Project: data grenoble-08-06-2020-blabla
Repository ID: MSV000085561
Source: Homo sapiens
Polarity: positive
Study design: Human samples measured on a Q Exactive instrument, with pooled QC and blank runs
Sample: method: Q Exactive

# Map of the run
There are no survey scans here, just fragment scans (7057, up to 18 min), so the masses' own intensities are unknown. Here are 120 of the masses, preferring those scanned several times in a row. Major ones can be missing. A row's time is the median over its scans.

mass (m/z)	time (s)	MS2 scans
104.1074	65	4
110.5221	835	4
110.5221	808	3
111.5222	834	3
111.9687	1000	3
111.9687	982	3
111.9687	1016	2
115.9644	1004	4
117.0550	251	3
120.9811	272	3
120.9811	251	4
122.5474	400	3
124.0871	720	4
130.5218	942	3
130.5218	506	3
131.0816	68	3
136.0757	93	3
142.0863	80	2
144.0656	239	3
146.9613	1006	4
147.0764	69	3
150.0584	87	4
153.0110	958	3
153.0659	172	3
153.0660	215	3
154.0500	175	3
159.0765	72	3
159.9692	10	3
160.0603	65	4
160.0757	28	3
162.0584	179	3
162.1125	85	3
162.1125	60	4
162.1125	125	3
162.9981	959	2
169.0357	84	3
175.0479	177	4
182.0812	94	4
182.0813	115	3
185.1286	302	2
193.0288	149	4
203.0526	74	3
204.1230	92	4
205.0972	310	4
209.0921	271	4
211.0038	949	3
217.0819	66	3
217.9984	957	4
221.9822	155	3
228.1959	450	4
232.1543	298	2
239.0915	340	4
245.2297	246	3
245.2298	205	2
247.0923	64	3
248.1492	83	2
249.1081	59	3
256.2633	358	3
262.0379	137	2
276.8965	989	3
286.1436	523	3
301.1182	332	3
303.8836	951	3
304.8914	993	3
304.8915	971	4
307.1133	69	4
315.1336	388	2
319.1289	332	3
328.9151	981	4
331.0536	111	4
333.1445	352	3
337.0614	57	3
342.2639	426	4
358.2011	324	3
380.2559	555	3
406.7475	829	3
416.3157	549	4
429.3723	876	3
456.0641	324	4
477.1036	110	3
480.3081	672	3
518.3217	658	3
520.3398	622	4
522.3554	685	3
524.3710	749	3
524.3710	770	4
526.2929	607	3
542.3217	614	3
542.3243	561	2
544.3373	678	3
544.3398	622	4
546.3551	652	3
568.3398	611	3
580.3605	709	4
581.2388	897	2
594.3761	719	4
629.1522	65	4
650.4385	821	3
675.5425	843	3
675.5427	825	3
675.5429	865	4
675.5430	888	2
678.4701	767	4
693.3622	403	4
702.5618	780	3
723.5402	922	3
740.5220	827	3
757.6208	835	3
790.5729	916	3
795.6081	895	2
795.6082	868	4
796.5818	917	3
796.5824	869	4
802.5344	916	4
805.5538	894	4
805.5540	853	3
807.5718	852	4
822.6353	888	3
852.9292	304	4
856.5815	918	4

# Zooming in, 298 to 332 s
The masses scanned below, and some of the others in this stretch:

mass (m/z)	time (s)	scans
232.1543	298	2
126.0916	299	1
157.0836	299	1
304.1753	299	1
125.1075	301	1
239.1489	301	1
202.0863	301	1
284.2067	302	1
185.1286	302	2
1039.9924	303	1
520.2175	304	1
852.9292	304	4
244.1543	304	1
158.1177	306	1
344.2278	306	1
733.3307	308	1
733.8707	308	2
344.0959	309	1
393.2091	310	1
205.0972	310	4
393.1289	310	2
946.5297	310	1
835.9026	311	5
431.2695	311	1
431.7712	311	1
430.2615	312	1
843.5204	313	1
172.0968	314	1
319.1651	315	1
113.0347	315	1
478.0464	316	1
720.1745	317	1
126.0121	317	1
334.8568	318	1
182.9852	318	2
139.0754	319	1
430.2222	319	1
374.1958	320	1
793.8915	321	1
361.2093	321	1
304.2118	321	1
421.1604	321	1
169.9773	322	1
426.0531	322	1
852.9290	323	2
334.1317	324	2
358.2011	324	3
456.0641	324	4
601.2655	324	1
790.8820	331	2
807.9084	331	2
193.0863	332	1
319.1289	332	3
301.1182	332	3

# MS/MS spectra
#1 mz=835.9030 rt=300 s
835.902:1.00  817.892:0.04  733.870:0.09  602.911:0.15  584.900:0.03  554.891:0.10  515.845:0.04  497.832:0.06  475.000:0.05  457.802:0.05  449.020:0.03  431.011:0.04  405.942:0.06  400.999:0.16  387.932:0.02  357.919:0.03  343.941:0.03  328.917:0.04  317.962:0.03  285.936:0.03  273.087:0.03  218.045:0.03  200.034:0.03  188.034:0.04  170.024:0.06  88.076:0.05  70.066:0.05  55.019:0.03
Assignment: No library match. No confident formula. By mass alone: 88.076 C4H10NO+, 70.066 C4H8N+. Commonly read as 70.066 (proline immonium), though other structures fit.

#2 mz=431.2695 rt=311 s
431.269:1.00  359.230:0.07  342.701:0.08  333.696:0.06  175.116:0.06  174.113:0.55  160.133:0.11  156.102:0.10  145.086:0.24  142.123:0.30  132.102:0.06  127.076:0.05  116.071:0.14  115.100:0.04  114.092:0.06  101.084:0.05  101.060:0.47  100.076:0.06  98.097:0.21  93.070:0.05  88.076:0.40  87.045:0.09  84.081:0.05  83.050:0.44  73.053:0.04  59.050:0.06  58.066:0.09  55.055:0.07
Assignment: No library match. No confident formula. By mass alone: 160.133 C8H18NO2+, 156.102 C8H14NO2+, 145.086 C7H13O3+, 142.123 C8H16NO+, 132.102 C6H14NO2+, 127.076 C7H11O2+, 116.071 C5H10NO2+, 114.092 C6H12NO+, 101.060 C5H9O2+, 100.076 C5H10NO+, 98.097 C6H12N+, 93.070 C7H9+, 88.076 C4H10NO+, 87.045 C4H7O2+, 84.081 C5H10N+, 83.050 C5H7O+.

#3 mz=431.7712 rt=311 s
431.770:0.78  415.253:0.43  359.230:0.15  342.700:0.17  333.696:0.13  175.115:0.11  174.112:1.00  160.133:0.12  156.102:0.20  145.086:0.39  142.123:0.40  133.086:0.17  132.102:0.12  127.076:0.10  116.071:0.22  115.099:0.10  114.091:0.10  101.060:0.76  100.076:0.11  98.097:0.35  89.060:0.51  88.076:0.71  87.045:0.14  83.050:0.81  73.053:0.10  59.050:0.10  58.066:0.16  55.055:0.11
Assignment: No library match. No confident formula. By mass alone: 156.102 C8H14NO2+, 133.086 C6H13O3+, 132.102 C6H14NO2+, 127.076 C7H11O2+, 116.071 C5H10NO2+, 114.091 C6H12NO+, 101.060 C5H9O2+, 100.076 C5H10NO+, 98.097 C6H12N+, 89.060 C4H9O2+, 88.076 C4H10NO+, 87.045 C4H7O2+, 83.050 C5H7O+. Commonly read as 133.086 (polyethylene glycol unit), 89.060 (polyethylene glycol unit), though other structures fit.

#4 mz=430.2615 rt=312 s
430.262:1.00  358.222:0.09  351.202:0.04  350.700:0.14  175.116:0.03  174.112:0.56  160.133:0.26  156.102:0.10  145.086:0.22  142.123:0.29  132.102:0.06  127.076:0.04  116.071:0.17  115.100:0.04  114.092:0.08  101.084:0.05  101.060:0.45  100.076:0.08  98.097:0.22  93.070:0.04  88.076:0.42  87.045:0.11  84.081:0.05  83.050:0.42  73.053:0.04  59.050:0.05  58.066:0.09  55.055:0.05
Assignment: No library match. No confident formula. By mass alone: 142.123 C8H16NO+, 127.076 C7H11O2+, 116.071 C5H10NO2+, 114.092 C6H12NO+, 101.060 C5H9O2+, 100.076 C5H10NO+, 98.097 C6H12N+, 93.070 C7H9+, 88.076 C4H10NO+, 87.045 C4H7O2+, 84.081 C5H10N+, 83.050 C5H7O+.

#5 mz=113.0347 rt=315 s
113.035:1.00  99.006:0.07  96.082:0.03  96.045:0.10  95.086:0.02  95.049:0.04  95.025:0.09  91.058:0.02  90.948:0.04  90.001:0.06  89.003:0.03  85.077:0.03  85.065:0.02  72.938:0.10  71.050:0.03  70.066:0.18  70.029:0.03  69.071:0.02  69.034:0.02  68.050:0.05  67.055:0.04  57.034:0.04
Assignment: Ion formula probably C4H5N2O2+.

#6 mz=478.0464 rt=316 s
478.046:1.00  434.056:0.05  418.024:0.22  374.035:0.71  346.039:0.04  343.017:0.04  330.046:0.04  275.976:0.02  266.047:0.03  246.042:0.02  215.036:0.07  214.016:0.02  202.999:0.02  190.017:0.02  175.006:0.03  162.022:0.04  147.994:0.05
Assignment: Composition C16H17N5NaO7S2+; not identified further. Another ion of the same compound would help confirm this.

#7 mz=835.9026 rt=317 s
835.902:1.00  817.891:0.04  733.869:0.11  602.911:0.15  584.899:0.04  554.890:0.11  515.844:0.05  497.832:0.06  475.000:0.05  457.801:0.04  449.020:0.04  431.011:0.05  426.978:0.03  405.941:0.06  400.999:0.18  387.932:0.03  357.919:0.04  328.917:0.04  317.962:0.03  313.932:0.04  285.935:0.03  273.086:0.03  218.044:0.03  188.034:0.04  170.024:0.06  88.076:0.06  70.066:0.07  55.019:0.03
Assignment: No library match. No confident formula. By mass alone: 88.076 C4H10NO+, 70.066 C4H8N+. Commonly read as 70.066 (proline immonium), though other structures fit.

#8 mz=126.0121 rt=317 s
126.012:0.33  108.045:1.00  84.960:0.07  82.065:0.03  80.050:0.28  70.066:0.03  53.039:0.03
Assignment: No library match. No confident formula.

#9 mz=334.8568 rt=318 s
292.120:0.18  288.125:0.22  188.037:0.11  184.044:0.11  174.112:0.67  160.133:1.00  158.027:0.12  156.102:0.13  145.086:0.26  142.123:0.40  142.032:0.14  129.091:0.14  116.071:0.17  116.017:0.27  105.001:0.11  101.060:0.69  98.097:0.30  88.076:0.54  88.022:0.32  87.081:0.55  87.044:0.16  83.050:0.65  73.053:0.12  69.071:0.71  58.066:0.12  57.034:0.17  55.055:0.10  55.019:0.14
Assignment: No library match. No confident formula. By mass alone: 129.091 C7H13O2+, 116.071 C5H10NO2+, 101.060 C5H9O2+, 98.097 C6H12N+, 88.076 C4H10NO+, 87.081 C5H11O+, 87.044 C4H7O2+, 83.050 C5H7O+, 69.071 C5H9+, 58.066 C3H8N+, 57.034 C3H5O+, 55.055 C4H7+, 55.019 C3H3O+.

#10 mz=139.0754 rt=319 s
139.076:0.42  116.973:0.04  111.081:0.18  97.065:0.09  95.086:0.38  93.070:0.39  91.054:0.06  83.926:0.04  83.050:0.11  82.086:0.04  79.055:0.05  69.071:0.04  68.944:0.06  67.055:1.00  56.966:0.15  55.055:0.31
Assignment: Composition C8H11O2+; not identified further. Confidence 0.99.
Peak formulas, by exact mass:
  139.076 = precursor
  111.081 = C7H11O+ (CO lost)
  97.065 = C6H9O+ (C2H2O lost)
  95.086 = C7H11+ (CO2 lost)
  93.070 = C7H9+ (CH2O2 lost)
  91.054 = C7H7+ (CH4O2 lost)
  83.050 = C5H7O+ (C3H4O lost)
  79.055 = C6H7+ (C2H4O2 lost)
  69.071 = C5H9+ (C3H2O2 lost)
  67.055 = C5H7+ (C3H4O2 lost)
  55.055 = C4H7+ (C4H4O2 lost)

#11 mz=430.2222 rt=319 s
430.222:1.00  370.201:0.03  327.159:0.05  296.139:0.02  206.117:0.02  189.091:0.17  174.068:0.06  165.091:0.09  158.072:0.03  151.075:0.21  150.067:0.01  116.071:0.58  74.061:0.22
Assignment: [M]+ of C24H32NO6; best candidate, uncertain: COc1ccc(CC2c3cc(OC)c(OC)cc3CC[N+]2(C)CCC(=O)[O-])cc1OC. Confidence 0.51. Likely class: Isoquinolines and derivatives.
Peak formulas, by exact mass:
  430.222 = precursor
  189.091 = C12H13O2+
  174.068 = C11H10O2+•
  165.091 = C10H13O2+
  151.075 = C9H11O2+
  116.071 = C5H10NO2+
  74.061 = C3H8NO+
Candidates for C24H31NO6 [M]+, with the chance of each:
  COc1ccc(CC2c3cc(OC)c(OC)cc3CC[N+]2(C)CCC(=O)[O-])cc1OC 0.51
  none of these 0.49

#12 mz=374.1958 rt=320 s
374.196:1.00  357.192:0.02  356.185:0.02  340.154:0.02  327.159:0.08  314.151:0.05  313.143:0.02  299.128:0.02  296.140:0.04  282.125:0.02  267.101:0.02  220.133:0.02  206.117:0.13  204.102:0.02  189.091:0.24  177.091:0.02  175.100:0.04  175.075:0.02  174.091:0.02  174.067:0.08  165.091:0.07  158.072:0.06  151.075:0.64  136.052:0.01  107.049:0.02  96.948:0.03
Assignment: C21H28NO5+; most likely C21H27NO5 as [M+H]+. No structure assigned. Confidence 0.92. Likely class: Isoquinolines and derivatives.
Peak formulas, by exact mass:
  374.196 = precursor
  206.117 = C12H16NO2+
  189.091 = C12H13O2+
  174.067 = C11H10O2+•
  165.091 = C10H13O2+
  158.072 = C11H10O+•
  151.075 = C9H11O2+
Candidates for C21H27NO5 [M+H]+, with the chance of each:
  COc1ccc(CC2c3cc(OC)c(OC)cc3CC[N+]2(C)[O-])cc1OC (in silico) 0.18
  none of these 0.82

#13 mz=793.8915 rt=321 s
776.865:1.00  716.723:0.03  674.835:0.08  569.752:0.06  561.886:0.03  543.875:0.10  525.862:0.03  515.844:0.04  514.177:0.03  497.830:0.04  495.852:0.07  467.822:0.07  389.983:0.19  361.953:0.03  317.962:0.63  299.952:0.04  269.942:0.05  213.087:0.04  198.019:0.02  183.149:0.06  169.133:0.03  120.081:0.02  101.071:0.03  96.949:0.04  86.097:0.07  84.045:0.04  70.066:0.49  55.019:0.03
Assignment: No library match. No confident formula. By mass alone: 86.097 C5H12N+, 70.066 C4H8N+. Commonly read as 70.066 (proline immonium), though other structures fit.

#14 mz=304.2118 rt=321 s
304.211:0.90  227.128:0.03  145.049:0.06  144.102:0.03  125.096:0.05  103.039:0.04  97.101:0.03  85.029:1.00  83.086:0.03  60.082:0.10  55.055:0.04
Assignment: acylcarnitine; CAR 8:0;O; C15H29NO5; [M+H]+. The places of the oxygens and of any double bond are not determined.
Peak formulas, by exact mass:
  304.211 = precursor
  145.049 = C6H9O4+
  125.096 = C8H13O+
  85.029 = C4H5O2+
  60.082 = C3H10N+

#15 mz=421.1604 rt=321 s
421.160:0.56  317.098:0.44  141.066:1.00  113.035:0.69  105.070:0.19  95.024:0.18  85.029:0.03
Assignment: C20H25N2O8+; most likely C20H24N2O8 as [M+H]+. No structure assigned. Confidence 0.86.
Peak formulas, by exact mass:
  421.160 = precursor
  141.066 = C6H9N2O2+
  113.035 = C4H5N2O2+
  105.070 = C8H9+
  95.024 = C4H3N2O+

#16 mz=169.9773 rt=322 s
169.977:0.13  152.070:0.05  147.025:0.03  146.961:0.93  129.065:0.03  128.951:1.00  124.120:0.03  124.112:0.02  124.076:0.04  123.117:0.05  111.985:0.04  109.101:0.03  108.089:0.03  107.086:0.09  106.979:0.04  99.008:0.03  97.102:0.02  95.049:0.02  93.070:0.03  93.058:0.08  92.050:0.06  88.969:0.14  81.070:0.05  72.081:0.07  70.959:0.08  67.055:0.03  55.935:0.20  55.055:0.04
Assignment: Reads as iron adduct ion (FeC4H6N2O2+). Confidence 0.94.

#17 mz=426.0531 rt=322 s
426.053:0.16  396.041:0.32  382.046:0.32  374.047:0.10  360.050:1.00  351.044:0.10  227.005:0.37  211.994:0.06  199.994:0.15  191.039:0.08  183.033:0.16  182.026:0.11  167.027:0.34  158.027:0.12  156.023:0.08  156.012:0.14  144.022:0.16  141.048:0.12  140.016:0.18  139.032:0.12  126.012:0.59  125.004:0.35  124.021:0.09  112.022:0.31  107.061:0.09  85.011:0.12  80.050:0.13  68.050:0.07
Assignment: C15H16N5O6S2+; most likely C15H15N5O6S2 as [M+H]+. No structure assigned. Confidence 0.89. Likely class: Lactams.
Peak formulas, by exact mass:
  426.053 = precursor
  191.039 = C8H7N4S+
  183.033 = C5H11O5S+
  167.027 = C7H7N2OS+
  158.027 = C6H8NO2S+
  156.023 = C5H6N3OS+
  156.012 = C6H6NO2S+
  144.022 = C4H6N3OS+
  141.048 = C6H9N2S+
  140.016 = C6H6NOS+
  139.032 = C6H7N2S+
  126.012 = C4H4N3S+
  125.004 = C4H3N3S+•
  124.021 = C6H6NS+
  112.022 = C5H6NS+
  107.061 = C6H7N2+
  85.011 = C4H5S+
  80.050 = C5H6N+
  68.050 = C4H6N+
Candidates for C15H15N5O6S2 [M+H]+, with the chance of each:
  CN=C(C(=O)NC1C(=O)N2C(C(=O)O)=C(COC(C)=O)CSC12)c1csnn1 0.18
  CON=C(C(=O)NC1C(=O)N2C(C(=O)O)=C(C)CSC12)c1csc(NC=O)n1 (in silico) 0.06
  none of these 0.76

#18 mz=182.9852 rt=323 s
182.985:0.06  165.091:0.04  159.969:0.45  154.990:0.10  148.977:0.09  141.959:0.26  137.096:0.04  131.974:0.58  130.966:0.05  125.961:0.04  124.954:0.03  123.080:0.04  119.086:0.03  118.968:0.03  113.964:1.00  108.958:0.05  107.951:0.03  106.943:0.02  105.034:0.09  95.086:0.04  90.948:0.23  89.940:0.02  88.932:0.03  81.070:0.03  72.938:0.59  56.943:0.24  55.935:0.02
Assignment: Likely inorganic or metal-containing ion. This scan alone may not settle the call. Confidence 0.78.

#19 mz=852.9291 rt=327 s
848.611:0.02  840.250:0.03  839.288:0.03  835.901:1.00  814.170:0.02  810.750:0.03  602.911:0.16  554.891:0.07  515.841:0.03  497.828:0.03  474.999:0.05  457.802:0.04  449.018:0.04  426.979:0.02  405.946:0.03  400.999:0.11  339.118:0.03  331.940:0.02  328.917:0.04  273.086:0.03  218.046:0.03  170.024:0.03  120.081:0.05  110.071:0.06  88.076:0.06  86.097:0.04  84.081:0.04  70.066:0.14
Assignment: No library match. No confident formula. By mass alone: 120.081 C8H10N+, 110.071 C5H8N3+, 88.076 C4H10NO+, 70.066 C4H8N+.

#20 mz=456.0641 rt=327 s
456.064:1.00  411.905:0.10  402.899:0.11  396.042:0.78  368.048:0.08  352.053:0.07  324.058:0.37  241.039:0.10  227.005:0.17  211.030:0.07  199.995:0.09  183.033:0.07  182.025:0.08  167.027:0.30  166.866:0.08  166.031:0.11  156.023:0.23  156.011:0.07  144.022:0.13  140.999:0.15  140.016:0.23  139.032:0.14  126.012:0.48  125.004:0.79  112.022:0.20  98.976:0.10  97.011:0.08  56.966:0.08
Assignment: [M+H]+ of C16H17N5O7S2; best candidate, uncertain: cefotaxime, CON=C(C(=O)NC1C(=O)N2C(C(=O)O)=C(COC(C)=O)CSC12)c1csc(=N)[nH]1. Confidence 0.59. Likely class: Lactams.
Peak formulas, by exact mass:
  456.064 = precursor
  183.033 = C5H11O5S+
  167.027 = C7H7N2OS+
  156.023 = C5H6N3OS+
  144.022 = C4H6N3OS+
  140.999 = C4H3N3OS+•
  140.016 = C6H6NOS+
  139.032 = C6H7N2S+
  126.012 = C4H4N3S+
  125.004 = C4H3N3S+•
  112.022 = C5H6NS+
  98.976 = H3O4S+
  97.011 = C5H5S+
Candidates for C16H17N5O7S2 [M+H]+, with the chance of each:
  cefotaxime, CON=C(C(=O)NC1C(=O)N2C(C(=O)O)=C(COC(C)=O)CSC12)c1csc(=N)[nH]1 0.59
  CC(=O)OCC1=CN2C(=O)C(NC(=O)C(=NOCC(=O)O)c3csc(N)n3)C2SC1 0.07
  CON=C(C(=O)NC1C(=O)N2C=C(C(=O)O)C(COC(C)=O)SC12)c1csc(N)n1 0.06
  CON=C(C(=O)NC1C(=O)N2C(C(=O)O)=C(C)C(OC(C)=O)SC12)c1csc(N)n1 0.05
  none of these 0.23

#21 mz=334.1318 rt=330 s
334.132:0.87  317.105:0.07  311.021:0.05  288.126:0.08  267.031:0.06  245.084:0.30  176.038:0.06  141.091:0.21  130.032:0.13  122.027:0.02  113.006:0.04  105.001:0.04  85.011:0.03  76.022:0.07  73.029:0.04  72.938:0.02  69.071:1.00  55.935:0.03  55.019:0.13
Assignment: C14H24NO6S+; most likely C14H23NO6S as [M+H]+. No structure assigned. Confidence 0.76.
Peak formulas, by exact mass:
  334.132 = precursor
  245.084 = C11H17O4S+ (C3H7NO2 lost)
  176.038 = C6H10NO3S+
  141.091 = C8H13O2+
  130.032 = C5H8NOS+
  76.022 = C2H6NS+
  69.071 = C5H9+
  55.019 = C3H3O+
Candidates for C14H23NO6S [M+H]+, with the chance of each:
  C=CC(=O)OCCCCCOC(=O)CCSCC(N)C(=O)O (in silico) 0.19
  none of these 0.81

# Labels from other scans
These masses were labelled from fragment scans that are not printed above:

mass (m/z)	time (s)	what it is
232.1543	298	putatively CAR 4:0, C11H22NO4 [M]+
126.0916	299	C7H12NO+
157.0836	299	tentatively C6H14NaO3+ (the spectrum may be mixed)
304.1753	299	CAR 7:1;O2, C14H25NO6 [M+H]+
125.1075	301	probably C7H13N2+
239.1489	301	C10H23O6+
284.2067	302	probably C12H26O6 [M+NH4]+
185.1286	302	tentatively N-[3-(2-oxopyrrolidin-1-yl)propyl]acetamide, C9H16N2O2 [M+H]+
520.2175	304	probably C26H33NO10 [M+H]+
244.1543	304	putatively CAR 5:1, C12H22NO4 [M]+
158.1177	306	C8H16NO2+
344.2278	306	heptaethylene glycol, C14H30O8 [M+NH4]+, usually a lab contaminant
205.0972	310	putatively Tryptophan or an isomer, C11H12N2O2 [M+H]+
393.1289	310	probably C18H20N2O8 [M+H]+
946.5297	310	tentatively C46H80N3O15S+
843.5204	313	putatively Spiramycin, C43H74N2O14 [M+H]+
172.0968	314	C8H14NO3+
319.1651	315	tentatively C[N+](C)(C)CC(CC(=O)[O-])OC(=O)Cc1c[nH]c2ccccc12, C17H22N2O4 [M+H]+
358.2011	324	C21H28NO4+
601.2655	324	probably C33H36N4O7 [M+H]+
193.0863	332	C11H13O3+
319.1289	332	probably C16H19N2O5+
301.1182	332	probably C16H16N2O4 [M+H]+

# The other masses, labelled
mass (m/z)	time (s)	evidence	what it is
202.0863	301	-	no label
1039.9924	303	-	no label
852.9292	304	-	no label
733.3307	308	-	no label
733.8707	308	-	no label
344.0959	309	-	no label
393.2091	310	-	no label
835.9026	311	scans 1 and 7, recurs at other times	no label (perhaps background, or a peak's tail)
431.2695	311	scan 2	no label
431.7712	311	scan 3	no label
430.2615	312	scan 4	no label
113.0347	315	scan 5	tentatively C4H5N2O2+
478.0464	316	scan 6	probably C16H17N5NaO7S2+
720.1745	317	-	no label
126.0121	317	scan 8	no label
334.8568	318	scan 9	no label
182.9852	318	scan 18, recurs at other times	probably an inorganic or metal-containing ion (perhaps background, or a peak's tail)
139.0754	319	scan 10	C8H11O2+
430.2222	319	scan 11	tentatively COc1ccc(CC2c3cc(OC)c(OC)cc3CC[N+]2(C)CCC(=O)[O-])cc1OC, C24H32NO6 [M]+
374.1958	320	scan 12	probably C21H27NO5 [M+H]+
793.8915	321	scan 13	no label
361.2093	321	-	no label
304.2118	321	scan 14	CAR 8:0;O, C15H29NO5 [M+H]+
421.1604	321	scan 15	probably C20H24N2O8 [M+H]+
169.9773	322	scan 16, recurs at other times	probably an iron adduct ion (perhaps background, or a peak's tail)
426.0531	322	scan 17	probably C15H15N5O6S2 [M+H]+
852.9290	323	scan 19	no label
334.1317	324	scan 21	probably C14H23NO6S [M+H]+
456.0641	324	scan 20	tentatively cefotaxime, C16H17N5O7S2 [M+H]+
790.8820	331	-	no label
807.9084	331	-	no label